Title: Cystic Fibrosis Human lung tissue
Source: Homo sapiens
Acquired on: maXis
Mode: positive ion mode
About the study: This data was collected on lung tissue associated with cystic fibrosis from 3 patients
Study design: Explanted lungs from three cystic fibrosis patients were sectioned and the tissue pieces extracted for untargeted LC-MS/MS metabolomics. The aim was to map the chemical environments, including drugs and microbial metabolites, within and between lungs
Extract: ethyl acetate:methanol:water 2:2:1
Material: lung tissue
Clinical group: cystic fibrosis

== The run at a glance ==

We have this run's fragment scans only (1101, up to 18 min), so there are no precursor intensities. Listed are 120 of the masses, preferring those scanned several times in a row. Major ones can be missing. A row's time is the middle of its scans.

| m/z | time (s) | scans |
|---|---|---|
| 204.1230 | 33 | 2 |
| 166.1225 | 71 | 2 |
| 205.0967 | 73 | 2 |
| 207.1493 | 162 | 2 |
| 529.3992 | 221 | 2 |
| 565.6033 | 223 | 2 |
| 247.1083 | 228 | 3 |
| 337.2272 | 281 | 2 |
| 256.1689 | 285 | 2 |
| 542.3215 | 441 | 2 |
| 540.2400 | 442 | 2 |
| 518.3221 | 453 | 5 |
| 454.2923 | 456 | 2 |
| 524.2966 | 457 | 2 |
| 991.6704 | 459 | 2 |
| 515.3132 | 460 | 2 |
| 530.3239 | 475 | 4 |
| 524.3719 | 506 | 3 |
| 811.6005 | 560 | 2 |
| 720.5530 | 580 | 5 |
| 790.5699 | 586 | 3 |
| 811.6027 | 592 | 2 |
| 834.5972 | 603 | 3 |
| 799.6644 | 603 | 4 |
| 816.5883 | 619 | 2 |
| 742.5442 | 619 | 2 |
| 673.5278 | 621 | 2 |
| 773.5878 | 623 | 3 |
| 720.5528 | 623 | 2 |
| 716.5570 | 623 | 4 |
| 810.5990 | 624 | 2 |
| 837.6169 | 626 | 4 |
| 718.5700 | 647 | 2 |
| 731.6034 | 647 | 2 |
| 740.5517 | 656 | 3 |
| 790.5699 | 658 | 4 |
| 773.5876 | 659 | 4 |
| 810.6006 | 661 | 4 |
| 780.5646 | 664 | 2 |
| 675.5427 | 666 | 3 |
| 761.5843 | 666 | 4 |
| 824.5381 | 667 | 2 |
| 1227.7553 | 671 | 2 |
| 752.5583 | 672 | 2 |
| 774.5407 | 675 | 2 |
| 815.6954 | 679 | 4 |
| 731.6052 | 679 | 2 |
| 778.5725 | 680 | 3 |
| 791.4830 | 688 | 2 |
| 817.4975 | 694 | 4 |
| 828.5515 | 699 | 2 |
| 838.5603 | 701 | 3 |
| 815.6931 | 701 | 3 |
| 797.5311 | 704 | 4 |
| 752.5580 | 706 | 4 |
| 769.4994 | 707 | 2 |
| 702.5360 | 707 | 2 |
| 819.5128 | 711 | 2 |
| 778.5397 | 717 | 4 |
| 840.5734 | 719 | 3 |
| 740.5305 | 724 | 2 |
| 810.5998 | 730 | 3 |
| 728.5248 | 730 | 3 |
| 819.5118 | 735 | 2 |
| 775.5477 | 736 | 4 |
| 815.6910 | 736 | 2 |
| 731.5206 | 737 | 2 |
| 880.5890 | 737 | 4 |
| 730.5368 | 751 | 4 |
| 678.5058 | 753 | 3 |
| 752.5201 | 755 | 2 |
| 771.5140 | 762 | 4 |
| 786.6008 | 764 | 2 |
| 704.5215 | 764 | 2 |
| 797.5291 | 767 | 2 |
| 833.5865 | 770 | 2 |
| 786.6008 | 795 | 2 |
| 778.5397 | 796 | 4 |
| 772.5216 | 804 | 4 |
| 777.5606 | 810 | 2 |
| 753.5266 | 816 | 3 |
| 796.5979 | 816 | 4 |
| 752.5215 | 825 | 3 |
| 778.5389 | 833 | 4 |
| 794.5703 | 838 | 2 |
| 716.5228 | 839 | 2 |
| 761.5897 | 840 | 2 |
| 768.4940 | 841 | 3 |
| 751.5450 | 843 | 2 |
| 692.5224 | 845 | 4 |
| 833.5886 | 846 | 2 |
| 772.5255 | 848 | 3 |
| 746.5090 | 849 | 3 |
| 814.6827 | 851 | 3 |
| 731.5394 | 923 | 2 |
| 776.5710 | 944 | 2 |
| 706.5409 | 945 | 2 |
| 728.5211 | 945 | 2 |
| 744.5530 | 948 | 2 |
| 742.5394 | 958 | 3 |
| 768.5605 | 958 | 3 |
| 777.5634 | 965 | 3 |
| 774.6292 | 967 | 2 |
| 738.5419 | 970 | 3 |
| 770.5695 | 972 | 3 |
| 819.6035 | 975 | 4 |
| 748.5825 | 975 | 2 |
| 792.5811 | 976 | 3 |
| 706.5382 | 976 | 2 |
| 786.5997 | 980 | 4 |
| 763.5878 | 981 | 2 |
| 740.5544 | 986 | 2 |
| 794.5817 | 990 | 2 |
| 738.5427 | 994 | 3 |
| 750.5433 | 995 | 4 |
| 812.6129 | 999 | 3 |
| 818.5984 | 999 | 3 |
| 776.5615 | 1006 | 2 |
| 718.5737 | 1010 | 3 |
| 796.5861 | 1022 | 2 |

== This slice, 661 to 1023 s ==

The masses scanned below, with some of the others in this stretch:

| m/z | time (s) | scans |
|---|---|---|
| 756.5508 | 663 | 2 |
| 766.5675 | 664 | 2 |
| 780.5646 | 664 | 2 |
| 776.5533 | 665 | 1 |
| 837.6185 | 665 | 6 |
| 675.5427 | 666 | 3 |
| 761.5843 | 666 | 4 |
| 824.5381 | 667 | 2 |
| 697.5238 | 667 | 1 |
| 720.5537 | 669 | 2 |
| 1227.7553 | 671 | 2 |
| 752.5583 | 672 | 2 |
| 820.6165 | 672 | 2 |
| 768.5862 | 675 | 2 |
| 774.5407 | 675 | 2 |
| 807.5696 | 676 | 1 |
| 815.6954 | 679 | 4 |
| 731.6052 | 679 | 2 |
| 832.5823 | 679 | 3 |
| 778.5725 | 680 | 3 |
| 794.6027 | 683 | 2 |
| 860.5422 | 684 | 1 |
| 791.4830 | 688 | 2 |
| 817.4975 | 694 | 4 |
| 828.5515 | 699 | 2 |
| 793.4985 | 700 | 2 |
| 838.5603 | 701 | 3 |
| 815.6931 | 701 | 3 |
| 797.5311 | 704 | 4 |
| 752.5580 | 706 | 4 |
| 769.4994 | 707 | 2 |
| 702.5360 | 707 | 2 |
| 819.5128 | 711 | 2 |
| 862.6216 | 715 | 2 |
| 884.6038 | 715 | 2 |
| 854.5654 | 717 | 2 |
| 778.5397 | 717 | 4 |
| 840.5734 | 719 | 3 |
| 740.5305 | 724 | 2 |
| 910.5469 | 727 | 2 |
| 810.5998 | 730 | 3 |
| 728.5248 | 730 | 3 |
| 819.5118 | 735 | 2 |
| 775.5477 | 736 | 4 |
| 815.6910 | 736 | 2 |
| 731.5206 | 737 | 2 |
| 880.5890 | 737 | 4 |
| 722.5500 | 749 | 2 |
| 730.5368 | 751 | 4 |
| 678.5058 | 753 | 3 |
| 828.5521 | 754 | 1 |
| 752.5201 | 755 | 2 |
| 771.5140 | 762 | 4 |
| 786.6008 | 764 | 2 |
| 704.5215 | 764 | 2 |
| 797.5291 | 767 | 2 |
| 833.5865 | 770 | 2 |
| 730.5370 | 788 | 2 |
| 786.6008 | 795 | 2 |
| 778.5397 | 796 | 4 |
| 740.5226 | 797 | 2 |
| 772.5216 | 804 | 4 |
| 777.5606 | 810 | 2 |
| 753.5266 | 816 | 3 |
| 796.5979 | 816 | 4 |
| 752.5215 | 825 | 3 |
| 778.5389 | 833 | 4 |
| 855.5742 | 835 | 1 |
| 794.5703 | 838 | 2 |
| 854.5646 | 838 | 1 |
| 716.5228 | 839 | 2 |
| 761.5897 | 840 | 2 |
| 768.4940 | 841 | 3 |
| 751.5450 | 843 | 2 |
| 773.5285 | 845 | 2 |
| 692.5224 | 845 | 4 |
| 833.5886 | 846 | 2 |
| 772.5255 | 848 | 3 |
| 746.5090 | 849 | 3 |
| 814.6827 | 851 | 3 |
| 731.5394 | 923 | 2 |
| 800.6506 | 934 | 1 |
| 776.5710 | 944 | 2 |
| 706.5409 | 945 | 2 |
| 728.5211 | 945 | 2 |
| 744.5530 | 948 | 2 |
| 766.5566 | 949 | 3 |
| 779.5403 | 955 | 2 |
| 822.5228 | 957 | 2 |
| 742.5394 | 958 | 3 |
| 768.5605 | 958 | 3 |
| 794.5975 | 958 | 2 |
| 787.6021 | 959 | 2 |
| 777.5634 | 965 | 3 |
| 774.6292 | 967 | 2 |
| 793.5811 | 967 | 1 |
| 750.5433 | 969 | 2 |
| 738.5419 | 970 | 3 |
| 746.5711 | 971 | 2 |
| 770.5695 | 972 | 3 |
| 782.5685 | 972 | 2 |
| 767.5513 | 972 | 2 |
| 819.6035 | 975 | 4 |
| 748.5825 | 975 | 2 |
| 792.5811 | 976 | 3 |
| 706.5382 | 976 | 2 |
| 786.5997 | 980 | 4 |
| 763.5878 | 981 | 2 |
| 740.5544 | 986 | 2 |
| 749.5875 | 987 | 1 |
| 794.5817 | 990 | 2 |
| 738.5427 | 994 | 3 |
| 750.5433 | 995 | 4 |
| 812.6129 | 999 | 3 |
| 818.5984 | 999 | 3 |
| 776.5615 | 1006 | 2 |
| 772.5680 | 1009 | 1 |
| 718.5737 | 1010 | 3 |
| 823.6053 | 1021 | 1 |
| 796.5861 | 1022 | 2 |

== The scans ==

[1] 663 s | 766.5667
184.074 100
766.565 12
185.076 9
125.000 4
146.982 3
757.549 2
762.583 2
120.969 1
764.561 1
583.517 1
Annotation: Ion C40H81NO10P+, likely [M+H]+ of C40H80NO10P; structure open. Confidence 0.89. Class: Glycerophospholipids.

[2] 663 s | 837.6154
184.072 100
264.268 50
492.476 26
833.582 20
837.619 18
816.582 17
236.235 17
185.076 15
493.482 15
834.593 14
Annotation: Tentative composition C47H86N2O8P+. This scan alone may not settle the call. Confidence 0.72.
Peak formulas, by exact mass:
- 236.235 C16H30N+
- 264.268 C18H34N+
- 492.476 C32H62NO2+
- 493.482 C36H61+
- 837.619 C47H86N2O8P+ precursor

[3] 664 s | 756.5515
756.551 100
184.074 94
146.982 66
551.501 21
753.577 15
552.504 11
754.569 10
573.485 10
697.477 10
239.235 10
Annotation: A weak lead: PC 34:3, C42H78NO8P, [M+H]+. This scan alone may not settle the call. Confidence 0.61.
Peak formulas, by exact mass:
- 239.235 C16H31O+
- 697.477 C39H70O8P+ (C3H9N lost)
- 756.551 C42H79NO8P+ precursor

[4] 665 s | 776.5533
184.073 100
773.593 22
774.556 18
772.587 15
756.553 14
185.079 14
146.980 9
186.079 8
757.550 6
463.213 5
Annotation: Tentative composition C45H79NO7P+. This scan alone may not settle the call. Confidence 0.66.

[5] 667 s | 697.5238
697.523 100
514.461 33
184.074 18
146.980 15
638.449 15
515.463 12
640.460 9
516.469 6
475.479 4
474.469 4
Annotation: Ion C37H75N2NaO6P+, likely [M+Na]+ of C37H75N2O6P; structure open. Confidence 0.91.
Peak formulas, by exact mass:
- 638.449 C34H66NNaO6P+ (C3H9N lost)
- 697.523 C37H75N2NaO6P+ precursor

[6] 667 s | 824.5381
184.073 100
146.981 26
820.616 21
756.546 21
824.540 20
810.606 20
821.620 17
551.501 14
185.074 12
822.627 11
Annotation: Tentative composition C45H79NO10P+. Confidence 0.52.
Peak formulas, by exact mass:
- 551.501 C35H67O4+
- 824.540 C45H79NO10P+ precursor

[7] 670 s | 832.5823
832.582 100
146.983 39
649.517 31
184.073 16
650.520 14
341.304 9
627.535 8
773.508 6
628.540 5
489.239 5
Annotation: Tentative composition C46H84NNaO8P+. Confidence 0.61. Class: Glycerophospholipids.
Peak formulas, by exact mass:
- 341.304 C21H41O3+
- 489.239 C25H39NaO6P+
- 773.508 C43H75NaO8P+ (C3H9N lost)
- 832.582 C46H84NNaO8P+ precursor

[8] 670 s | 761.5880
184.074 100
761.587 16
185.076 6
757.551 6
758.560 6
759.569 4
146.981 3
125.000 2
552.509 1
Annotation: Likely the lipid PC 34:1 (C42H82NO8P, [M+H]+). What was isolated is the M+1 isotope of that ion. Confidence 0.84.

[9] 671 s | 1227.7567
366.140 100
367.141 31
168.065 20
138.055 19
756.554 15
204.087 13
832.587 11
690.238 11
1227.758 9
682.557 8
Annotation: Tentatively CCCCCCCCCCCCCC=CC(O)C(COC1OC(CO)C(OC2OC(CO)C(OC3OC(CO)C(O)C(O)C3NC(C)=O)C(OC3OC(CO)C(O)C(O)C3O)C2O)C(O)C1O)NC(=O)CCCCCCCCCCCCCCC or a related isomer (C60H110N2O23, [M+H]+). Confidence 0.51.
Peak formulas, by exact mass:
- 138.055 C7H8NO2+
- 168.065 C8H10NO3+
- 204.087 C8H14NO5+
- 366.140 C14H24NO10+
- 1227.758 C60H111N2O23+ precursor

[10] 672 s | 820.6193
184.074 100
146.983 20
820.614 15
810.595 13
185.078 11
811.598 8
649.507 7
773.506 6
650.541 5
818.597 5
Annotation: Tentative composition C46H88NNaO7P+. Another ion of the same compound would help confirm this. Confidence 0.80.

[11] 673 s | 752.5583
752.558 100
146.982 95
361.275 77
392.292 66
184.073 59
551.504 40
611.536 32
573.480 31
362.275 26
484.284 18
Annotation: Tentative composition C43H79NO7P+. This scan alone may not settle the call. Confidence 0.57.
Peak formulas, by exact mass:
- 361.275 C23H37O3+
- 484.284 C25H43NO6P+
- 551.504 C35H67O4+
- 611.536 C41H71O3+
- 752.558 C43H79NO7P+ precursor

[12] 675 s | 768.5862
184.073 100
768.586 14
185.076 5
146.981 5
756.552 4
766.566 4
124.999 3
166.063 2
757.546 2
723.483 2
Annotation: Composition C44H83NO7P+; not identified further. Confidence 0.96. Class: Glycerophospholipids.

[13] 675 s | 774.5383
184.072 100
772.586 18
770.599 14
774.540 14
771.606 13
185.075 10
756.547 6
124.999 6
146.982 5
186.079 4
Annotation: Tentative composition C45H77NO7P+.

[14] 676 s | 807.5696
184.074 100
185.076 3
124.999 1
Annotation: A weak lead: PC 38:6, C46H80NO8P, [M+H]+. What was isolated is the M+1 isotope of that ion. Confidence 0.67.

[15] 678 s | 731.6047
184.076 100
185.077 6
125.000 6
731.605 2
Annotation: Composition C41H84N2O6P+; not identified further. Confidence 0.98. Class: Sphingolipids. This scan alone may not settle the call.

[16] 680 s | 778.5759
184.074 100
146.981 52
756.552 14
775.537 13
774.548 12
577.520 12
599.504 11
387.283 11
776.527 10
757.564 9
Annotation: Tentative composition C43H82NNaO7P+. This scan alone may not settle the call. Confidence 0.65.

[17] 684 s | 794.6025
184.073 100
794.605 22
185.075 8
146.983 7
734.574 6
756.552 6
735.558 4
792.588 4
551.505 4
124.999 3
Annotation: Ion C46H85NO7P+, likely [M+H]+ of C46H84NO7P; structure open. Confidence 0.83. Class: Glycerophospholipids. This scan alone may not settle the call.

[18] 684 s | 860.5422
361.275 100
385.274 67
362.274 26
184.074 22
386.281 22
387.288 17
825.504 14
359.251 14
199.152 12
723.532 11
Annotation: Composition C48H79NO10P+; not identified further. Confidence 0.92. Class: Glycerophospholipids.
Peak formulas, by exact mass:
- 361.275 C23H37O3+
- 387.288 C25H39O3+
- 723.532 C42H76O7P+
- 825.504 C48H74O9P+ (H2O + NH3 lost)

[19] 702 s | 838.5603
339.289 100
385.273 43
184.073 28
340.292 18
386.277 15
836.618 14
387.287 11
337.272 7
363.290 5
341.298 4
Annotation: Composition C46H81NO10P+; not identified further. Confidence 0.95. Class: Glycerophospholipids.
Peak formulas, by exact mass:
- 337.272 C21H37O3+
- 339.289 C21H39O3+
- 363.290 C23H39O3+
- 387.287 C25H39O3+

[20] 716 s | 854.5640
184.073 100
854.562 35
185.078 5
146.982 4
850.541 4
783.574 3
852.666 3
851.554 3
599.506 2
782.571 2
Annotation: Composition C48H82NNaO8P+; not identified further. Confidence 0.94. Class: Glycerophospholipids. Another ion of the same compound would help confirm this.

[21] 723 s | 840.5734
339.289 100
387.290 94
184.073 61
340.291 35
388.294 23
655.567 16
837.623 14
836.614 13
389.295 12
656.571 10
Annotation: Composition C46H83NO10P+; not identified further. Confidence 0.90. Class: Glycerophospholipids.
Peak formulas, by exact mass:
- 339.289 C21H39O3+
- 387.290 C25H39O3+
- 655.567 C43H75O4+
- 656.571 C39H79NO4P+

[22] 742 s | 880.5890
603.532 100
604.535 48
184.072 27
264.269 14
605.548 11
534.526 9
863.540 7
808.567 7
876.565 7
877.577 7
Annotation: Composition C45H87NO13P+; not identified further. Confidence 0.92. Class: Glycerophospholipids.
Peak formulas, by exact mass:
- 264.269 C18H34N+
- 534.526 C35H68NO2+
- 808.567 C42H83NO11P+ (C3H4O2 lost)

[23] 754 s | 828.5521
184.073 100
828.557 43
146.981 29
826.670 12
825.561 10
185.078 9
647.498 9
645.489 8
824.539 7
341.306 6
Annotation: Composition C46H80NNaO8P+; not identified further. Confidence 0.95. Class: Glycerophospholipids. Another ion of the same compound would help confirm this.
Peak formulas, by exact mass:
- 341.306 C21H41O3+
- 828.557 C46H80NNaO8P+ precursor

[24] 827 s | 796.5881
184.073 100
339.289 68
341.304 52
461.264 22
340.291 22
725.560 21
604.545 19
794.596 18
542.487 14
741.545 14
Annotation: Tentative composition C45H83NO8P+.
Peak formulas, by exact mass:
- 339.289 C21H39O3+
- 341.304 C21H41O3+
- 461.264 C23H42O7P+
- 741.545 C42H78O8P+ (C3H5N lost)

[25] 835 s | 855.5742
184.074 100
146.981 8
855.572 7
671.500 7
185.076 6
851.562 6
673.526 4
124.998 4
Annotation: Tentative composition C48H82NNaO8P+. What was isolated is the M+1 isotope of that ion. Confidence 0.72.

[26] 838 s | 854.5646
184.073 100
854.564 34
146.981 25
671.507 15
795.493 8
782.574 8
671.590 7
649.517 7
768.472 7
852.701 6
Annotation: Composition C48H82NNaO8P+; not identified further. Confidence 0.97. Class: Glycerophospholipids.
Peak formulas, by exact mass:
- 795.493 C45H73NaO8P+ (C3H9N lost)
- 854.564 C48H82NNaO8P+ precursor

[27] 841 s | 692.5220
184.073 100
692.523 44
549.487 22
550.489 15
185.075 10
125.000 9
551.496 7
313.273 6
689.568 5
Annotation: Composition C37H75NO8P+; not identified further. Confidence 1.00. Class: Glycerophospholipids.
Peak formulas, by exact mass:
- 313.273 C19H37O3+
- 549.487 C35H65O4+
- 692.523 C37H75NO8P+ precursor

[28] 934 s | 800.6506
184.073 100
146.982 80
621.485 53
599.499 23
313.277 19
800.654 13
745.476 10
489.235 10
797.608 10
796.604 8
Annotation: Ion C46H91NO7P+, likely [M+H]+ of C46H90NO7P; structure open. Confidence 0.89. Class: Glycerophospholipids. This scan alone may not settle the call.
Peak formulas, by exact mass:
- 621.485 C34H70O7P+
- 800.654 C46H91NO7P+ precursor

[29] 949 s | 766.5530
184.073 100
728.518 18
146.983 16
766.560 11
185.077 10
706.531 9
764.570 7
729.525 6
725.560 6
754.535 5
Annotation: Ion C40H81NO10P+, likely [M+H]+ of C40H80NO10P; structure open. This scan alone may not settle the call. Confidence 0.72.
Peak formulas, by exact mass:
- 706.531 C38H77NO8P+ (C2H4O2 lost)
- 766.560 C40H81NO10P+ precursor

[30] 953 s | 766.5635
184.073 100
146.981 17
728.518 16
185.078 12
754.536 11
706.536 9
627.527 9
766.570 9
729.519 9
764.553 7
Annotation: Ion C40H81NO10P+, likely [M+H]+ of C40H80NO10P; structure open. This scan alone may not settle the call. Confidence 0.73.
Peak formulas, by exact mass:
- 706.536 C38H77NO8P+ (C2H4O2 lost)

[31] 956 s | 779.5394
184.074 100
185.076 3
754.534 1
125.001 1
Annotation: Likely the lipid PC 36:6 (C44H76NO8P, [M+H]+). What was isolated is the M+1 isotope of that ion. Confidence 0.77.

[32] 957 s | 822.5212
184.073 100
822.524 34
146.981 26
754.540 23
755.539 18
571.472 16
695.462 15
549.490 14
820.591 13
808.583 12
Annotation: Ion C45H77NO10P+, likely [M+H]+ of C45H76NO10P; structure open. Confidence 0.89. Class: Glycerophospholipids. This scan alone may not settle the call.
Peak formulas, by exact mass:
- 549.490 C35H65O4+
- 571.472 C37H63O4+
- 695.462 C39H68O8P+
- 822.524 C45H77NO10P+ precursor

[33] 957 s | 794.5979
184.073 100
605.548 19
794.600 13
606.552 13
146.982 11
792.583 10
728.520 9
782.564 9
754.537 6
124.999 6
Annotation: A weak lead: PC O-38:5, C46H84NO7P, [M+H]+. This scan alone may not settle the call. Confidence 0.53.

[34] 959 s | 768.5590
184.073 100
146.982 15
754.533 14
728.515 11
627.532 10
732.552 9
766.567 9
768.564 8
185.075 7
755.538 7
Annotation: Tentative composition C43H79NO8P+. Confidence 0.88. Class: Glycerophospholipids. This scan alone may not settle the call.
Peak formulas, by exact mass:
- 627.532 C41H71O4+
- 728.515 C40H75NO8P+ (C3H4 lost)
- 754.533 C42H77NO8P+ (CH2 lost)

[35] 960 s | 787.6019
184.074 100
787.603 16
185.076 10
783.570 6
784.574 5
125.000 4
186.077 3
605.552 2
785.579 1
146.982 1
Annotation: Composition C44H85NO8P+; not identified further. Confidence 0.92. Class: Glycerophospholipids. What was isolated is the M+1 isotope of that ion.

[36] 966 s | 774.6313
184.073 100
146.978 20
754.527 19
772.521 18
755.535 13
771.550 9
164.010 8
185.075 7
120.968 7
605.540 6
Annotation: A weak lead: PC O-36:1, C44H88NO7P, [M+H]+. This scan alone may not settle the call. Confidence 0.61.
Peak formulas, by exact mass:
- 120.968 C2H2O4P+
- 164.010 C4H7NO4P+

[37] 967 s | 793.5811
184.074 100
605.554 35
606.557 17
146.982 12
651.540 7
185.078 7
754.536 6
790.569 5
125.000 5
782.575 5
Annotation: A weak lead: PC 34:1;O2, C42H82NO10P, [M+H]+. What was isolated is the M+1 isotope of that ion. Confidence 0.58.

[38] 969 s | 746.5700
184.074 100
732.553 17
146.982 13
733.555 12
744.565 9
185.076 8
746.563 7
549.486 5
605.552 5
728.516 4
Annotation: Ion C41H81NO8P+, likely [M+H]+ of C41H80NO8P; structure open. Confidence 0.96. Class: Glycerophospholipids.
Peak formulas, by exact mass:
- 549.486 C35H65O4+
- 605.552 C39H73O4+
- 732.553 C40H79NO8P+ (CH2 lost)
- 746.563 C41H81NO8P+ precursor

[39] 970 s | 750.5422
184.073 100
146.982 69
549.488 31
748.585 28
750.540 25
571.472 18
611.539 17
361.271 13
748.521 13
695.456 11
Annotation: Tentative composition C43H77NO7P+. This scan alone may not settle the call. Confidence 0.75.
Peak formulas, by exact mass:
- 361.271 C23H37O3+
- 549.488 C35H65O4+
- 571.472 C37H63O4+
- 611.539 C41H71O3+
- 750.540 C43H77NO7P+ precursor

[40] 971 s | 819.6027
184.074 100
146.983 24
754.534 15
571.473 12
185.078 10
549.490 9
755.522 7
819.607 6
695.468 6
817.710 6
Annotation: A weak lead: SM 42:7;O3, C47H83N2O7P, [M+H]+. This scan alone may not settle the call. Confidence 0.66.

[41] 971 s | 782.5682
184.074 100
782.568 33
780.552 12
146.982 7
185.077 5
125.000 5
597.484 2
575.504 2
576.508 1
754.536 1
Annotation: Tentative composition C44H81NO8P+. Confidence 0.70. Class: Glycerophospholipids.

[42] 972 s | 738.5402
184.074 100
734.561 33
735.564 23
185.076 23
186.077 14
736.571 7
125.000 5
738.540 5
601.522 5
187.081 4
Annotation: Tentative composition C42H77NO7P+. Confidence 0.69. Class: Glycerophospholipids.
Peak formulas, by exact mass:
- 601.522 C39H69O4+
- 738.540 C42H77NO7P+ precursor

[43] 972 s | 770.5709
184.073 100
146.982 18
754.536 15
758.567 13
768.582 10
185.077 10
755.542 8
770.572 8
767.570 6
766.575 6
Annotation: Ion C43H81NO8P+, likely [M+H]+ of C43H80NO8P; structure open. Confidence 0.82. Class: Glycerophospholipids. This scan alone may not settle the call.
Peak formulas, by exact mass:
- 754.536 C42H77NO8P+ (CH4 lost)
- 770.572 C43H81NO8P+ precursor

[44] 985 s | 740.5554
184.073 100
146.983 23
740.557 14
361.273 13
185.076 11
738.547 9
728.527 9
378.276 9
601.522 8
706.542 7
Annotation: Composition C40H80NNaO7P+; not identified further. Confidence 0.98. Class: Glycerophospholipids. Another ion of the same compound would help confirm this.

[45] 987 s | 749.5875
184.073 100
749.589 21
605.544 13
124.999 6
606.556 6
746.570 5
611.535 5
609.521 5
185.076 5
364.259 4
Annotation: A weak lead: PC 33:0, C41H82NO8P, [M+H]+. What was isolated is the M+1 isotope of that ion. Confidence 0.60.

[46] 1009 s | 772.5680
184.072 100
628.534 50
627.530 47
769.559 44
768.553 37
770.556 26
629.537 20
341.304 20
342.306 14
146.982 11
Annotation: Tentative composition C44H80NNaO6P+. Another ion of the same compound would help confirm this. Confidence 0.59.
Peak formulas, by exact mass:
- 341.304 C21H41O3+

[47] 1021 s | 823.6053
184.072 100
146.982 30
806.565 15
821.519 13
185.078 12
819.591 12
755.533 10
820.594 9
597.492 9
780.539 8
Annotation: Tentative composition C47H85NO8P+.

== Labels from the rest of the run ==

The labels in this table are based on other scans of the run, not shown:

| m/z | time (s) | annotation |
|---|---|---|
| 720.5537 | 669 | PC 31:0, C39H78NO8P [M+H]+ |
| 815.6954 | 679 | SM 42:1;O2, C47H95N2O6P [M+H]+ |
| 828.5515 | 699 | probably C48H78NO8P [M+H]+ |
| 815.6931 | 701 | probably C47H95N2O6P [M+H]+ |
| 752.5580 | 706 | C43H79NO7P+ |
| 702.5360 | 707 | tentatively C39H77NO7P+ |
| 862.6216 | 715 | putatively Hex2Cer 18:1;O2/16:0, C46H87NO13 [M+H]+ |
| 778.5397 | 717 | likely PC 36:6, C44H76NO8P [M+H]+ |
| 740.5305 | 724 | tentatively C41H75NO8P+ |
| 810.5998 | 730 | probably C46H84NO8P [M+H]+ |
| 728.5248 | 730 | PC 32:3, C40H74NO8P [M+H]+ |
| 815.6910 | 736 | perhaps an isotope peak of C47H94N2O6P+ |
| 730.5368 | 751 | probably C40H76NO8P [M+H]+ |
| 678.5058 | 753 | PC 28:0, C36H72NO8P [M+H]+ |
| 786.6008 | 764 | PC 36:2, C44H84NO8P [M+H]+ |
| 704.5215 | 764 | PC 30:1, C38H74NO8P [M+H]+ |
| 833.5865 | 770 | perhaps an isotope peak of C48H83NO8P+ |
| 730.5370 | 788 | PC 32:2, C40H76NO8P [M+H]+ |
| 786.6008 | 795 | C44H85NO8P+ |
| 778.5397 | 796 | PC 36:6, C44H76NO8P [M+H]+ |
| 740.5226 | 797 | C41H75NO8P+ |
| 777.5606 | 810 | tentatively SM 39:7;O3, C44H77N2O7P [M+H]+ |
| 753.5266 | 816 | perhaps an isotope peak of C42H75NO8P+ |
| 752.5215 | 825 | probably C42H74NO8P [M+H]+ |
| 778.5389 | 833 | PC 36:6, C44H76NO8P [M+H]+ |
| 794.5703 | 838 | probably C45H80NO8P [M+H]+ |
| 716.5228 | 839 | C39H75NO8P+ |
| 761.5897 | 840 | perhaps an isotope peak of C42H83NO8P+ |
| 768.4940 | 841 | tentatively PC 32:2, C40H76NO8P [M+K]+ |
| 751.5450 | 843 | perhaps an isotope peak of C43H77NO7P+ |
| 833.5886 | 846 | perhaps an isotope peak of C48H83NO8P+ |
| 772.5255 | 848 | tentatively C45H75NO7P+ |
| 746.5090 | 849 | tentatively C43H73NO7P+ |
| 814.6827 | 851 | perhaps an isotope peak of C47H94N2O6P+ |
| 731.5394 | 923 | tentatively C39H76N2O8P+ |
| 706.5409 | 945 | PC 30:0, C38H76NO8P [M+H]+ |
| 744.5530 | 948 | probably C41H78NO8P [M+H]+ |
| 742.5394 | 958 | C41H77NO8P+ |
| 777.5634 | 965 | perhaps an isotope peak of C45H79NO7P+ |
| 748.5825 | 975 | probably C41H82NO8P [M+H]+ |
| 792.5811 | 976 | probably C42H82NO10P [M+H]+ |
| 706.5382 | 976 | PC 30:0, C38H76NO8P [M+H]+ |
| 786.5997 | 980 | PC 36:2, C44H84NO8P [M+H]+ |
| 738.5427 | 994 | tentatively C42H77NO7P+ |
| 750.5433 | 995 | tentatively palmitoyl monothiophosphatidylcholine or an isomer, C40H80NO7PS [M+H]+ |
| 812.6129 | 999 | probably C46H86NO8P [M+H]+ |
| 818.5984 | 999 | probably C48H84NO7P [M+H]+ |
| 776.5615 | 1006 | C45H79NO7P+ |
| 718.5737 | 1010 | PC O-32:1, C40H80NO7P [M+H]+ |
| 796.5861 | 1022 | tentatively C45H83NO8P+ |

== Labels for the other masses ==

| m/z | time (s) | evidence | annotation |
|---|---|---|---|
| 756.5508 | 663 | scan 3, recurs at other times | tentatively PC 34:3, C42H78NO8P [M+H]+ (perhaps background, or a peak's tail) |
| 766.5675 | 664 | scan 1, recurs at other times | probably C40H80NO10P [M+H]+ (perhaps background, or a peak's tail) |
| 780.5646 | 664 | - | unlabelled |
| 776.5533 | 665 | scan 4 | tentatively C45H79NO7P+ |
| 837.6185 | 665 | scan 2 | tentatively C47H86N2O8P+ |
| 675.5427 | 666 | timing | probably [M+H]+ of the molecule that gives 697.5238 (C37H75N2O6P) |
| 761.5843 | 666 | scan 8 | perhaps an isotope peak of C42H83NO8P+ |
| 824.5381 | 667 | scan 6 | tentatively C45H79NO10P+ |
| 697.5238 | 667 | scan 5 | probably C37H75N2O6P [M+Na]+ |
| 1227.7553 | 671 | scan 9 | tentatively CCCCCCCCCCCCCC=CC(O)C(COC1OC(CO)C(OC2OC(CO)C(OC3OC(CO)C(O)C(O)C3NC(C)=O)C(OC3OC(CO)C(O)C(O)C3O)C2O)C(O)C1O)NC(=O)CCCCCCCCCCCCCCC or an isomer, C60H110N2O23 [M+H]+ |
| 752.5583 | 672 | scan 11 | tentatively C43H79NO7P+ |
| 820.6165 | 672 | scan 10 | tentatively C46H88NNaO7P+ |
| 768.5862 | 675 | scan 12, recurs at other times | C44H83NO7P+ (perhaps background, or a peak's tail) |
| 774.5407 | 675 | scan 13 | tentatively C45H77NO7P+ |
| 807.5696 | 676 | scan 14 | perhaps an isotope peak of C46H81NO8P+ |
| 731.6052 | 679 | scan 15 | probably C41H84N2O6P+ |
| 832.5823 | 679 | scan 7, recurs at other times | tentatively C46H84NNaO8P+ (perhaps background, or a peak's tail) |
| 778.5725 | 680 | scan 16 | tentatively C43H82NNaO7P+ |
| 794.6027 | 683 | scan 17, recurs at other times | probably C46H84NO7P [M+H]+ (perhaps background, or a peak's tail) |
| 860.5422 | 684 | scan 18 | C48H79NO10P+ |
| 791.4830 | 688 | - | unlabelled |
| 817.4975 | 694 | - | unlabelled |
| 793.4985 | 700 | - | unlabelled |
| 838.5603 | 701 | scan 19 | C46H81NO10P+ |
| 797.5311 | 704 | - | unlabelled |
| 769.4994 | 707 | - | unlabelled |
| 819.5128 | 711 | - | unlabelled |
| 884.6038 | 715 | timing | probably [M+Na]+ of the molecule that gives 862.6216 (putatively Hex2Cer 18:1;O2/16:0) |
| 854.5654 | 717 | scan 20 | probably C48H82NNaO8P+ |
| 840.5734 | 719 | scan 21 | C46H83NO10P+ |
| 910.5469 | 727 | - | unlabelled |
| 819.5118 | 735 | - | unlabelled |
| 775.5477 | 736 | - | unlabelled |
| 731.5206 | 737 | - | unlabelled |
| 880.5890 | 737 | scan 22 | C45H87NO13P+ |
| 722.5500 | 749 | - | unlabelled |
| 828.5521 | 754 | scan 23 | probably C46H80NNaO8P+ |
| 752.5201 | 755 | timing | probably [M+Na]+ of the molecule that gives 730.5368 (C40H76NO8P) |
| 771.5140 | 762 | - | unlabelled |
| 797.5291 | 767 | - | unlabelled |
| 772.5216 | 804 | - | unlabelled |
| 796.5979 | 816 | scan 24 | tentatively C45H83NO8P+ |
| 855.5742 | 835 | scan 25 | perhaps an isotope peak of C48H82NNaO8P+ |
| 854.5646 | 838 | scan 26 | C48H82NNaO8P+ |
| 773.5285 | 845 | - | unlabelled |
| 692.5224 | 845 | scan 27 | C37H75NO8P+ |
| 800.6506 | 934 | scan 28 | probably C46H90NO7P [M+H]+ |
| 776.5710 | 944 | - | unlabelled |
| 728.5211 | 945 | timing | probably [M+Na]+ of the molecule that gives 706.5409 (PC 30:0) |
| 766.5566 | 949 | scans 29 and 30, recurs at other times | probably C40H80NO10P [M+H]+ (perhaps background, or a peak's tail) |
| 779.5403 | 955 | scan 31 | perhaps an isotope peak of C44H77NO8P+ |
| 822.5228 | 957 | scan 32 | probably C45H76NO10P [M+H]+ |
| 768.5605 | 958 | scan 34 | tentatively C43H79NO8P+ |
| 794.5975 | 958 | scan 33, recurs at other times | tentatively PC O-38:5, C46H84NO7P [M+H]+ (perhaps background, or a peak's tail) |
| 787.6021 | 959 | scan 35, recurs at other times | perhaps an isotope peak of C44H85NO8P+ (perhaps background, or a peak's tail) |
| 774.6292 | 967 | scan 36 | tentatively PC O-36:1, C44H88NO7P [M+H]+ |
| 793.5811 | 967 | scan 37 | perhaps an isotope peak of C42H83NO10P+ |
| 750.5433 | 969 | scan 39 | tentatively C43H77NO7P+ |
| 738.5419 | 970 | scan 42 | tentatively C42H77NO7P+ |
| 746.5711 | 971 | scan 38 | probably C41H80NO8P [M+H]+ |
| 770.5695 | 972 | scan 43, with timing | probably C43H80NO8P [M+H]+, though it may just be [M+Na]+ of the molecule that gives 748.5825 (C41H82NO8P) |
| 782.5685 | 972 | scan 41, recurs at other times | tentatively C44H81NO8P+ (perhaps background, or a peak's tail) |
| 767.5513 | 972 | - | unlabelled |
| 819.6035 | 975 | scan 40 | tentatively SM 42:7;O3, C47H83N2O7P [M+H]+ |
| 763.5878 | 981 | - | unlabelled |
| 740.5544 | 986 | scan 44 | probably C40H80NNaO7P+ |
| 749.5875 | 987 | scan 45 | perhaps an isotope peak of C41H83NO8P+ |
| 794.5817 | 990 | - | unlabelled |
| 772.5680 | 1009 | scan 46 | tentatively C44H80NNaO6P+ |
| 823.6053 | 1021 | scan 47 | perhaps an isotope peak of C47H85NO8P+ |

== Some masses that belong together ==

- At 667 s, 2 masses probably come from one molecule, C37H75N2O6P: 697.5238 [M+Na]+ and 675.5427 [M+H]+.
- At 715 s, 2 masses probably come from one molecule, putatively Hex2Cer 18:1;O2/16:0 (C46H87NO13): 862.6216 [M+H]+ and 884.6038 [M+Na]+.
- At 751 s, 2 masses probably come from one molecule, C40H76NO8P: 730.5368 [M+H]+ and 752.5201 [M+Na]+.
- At 945 s, 2 masses probably come from one molecule, PC 30:0 (C38H76NO8P): 706.5409 [M+H]+ and 728.5211 [M+Na]+.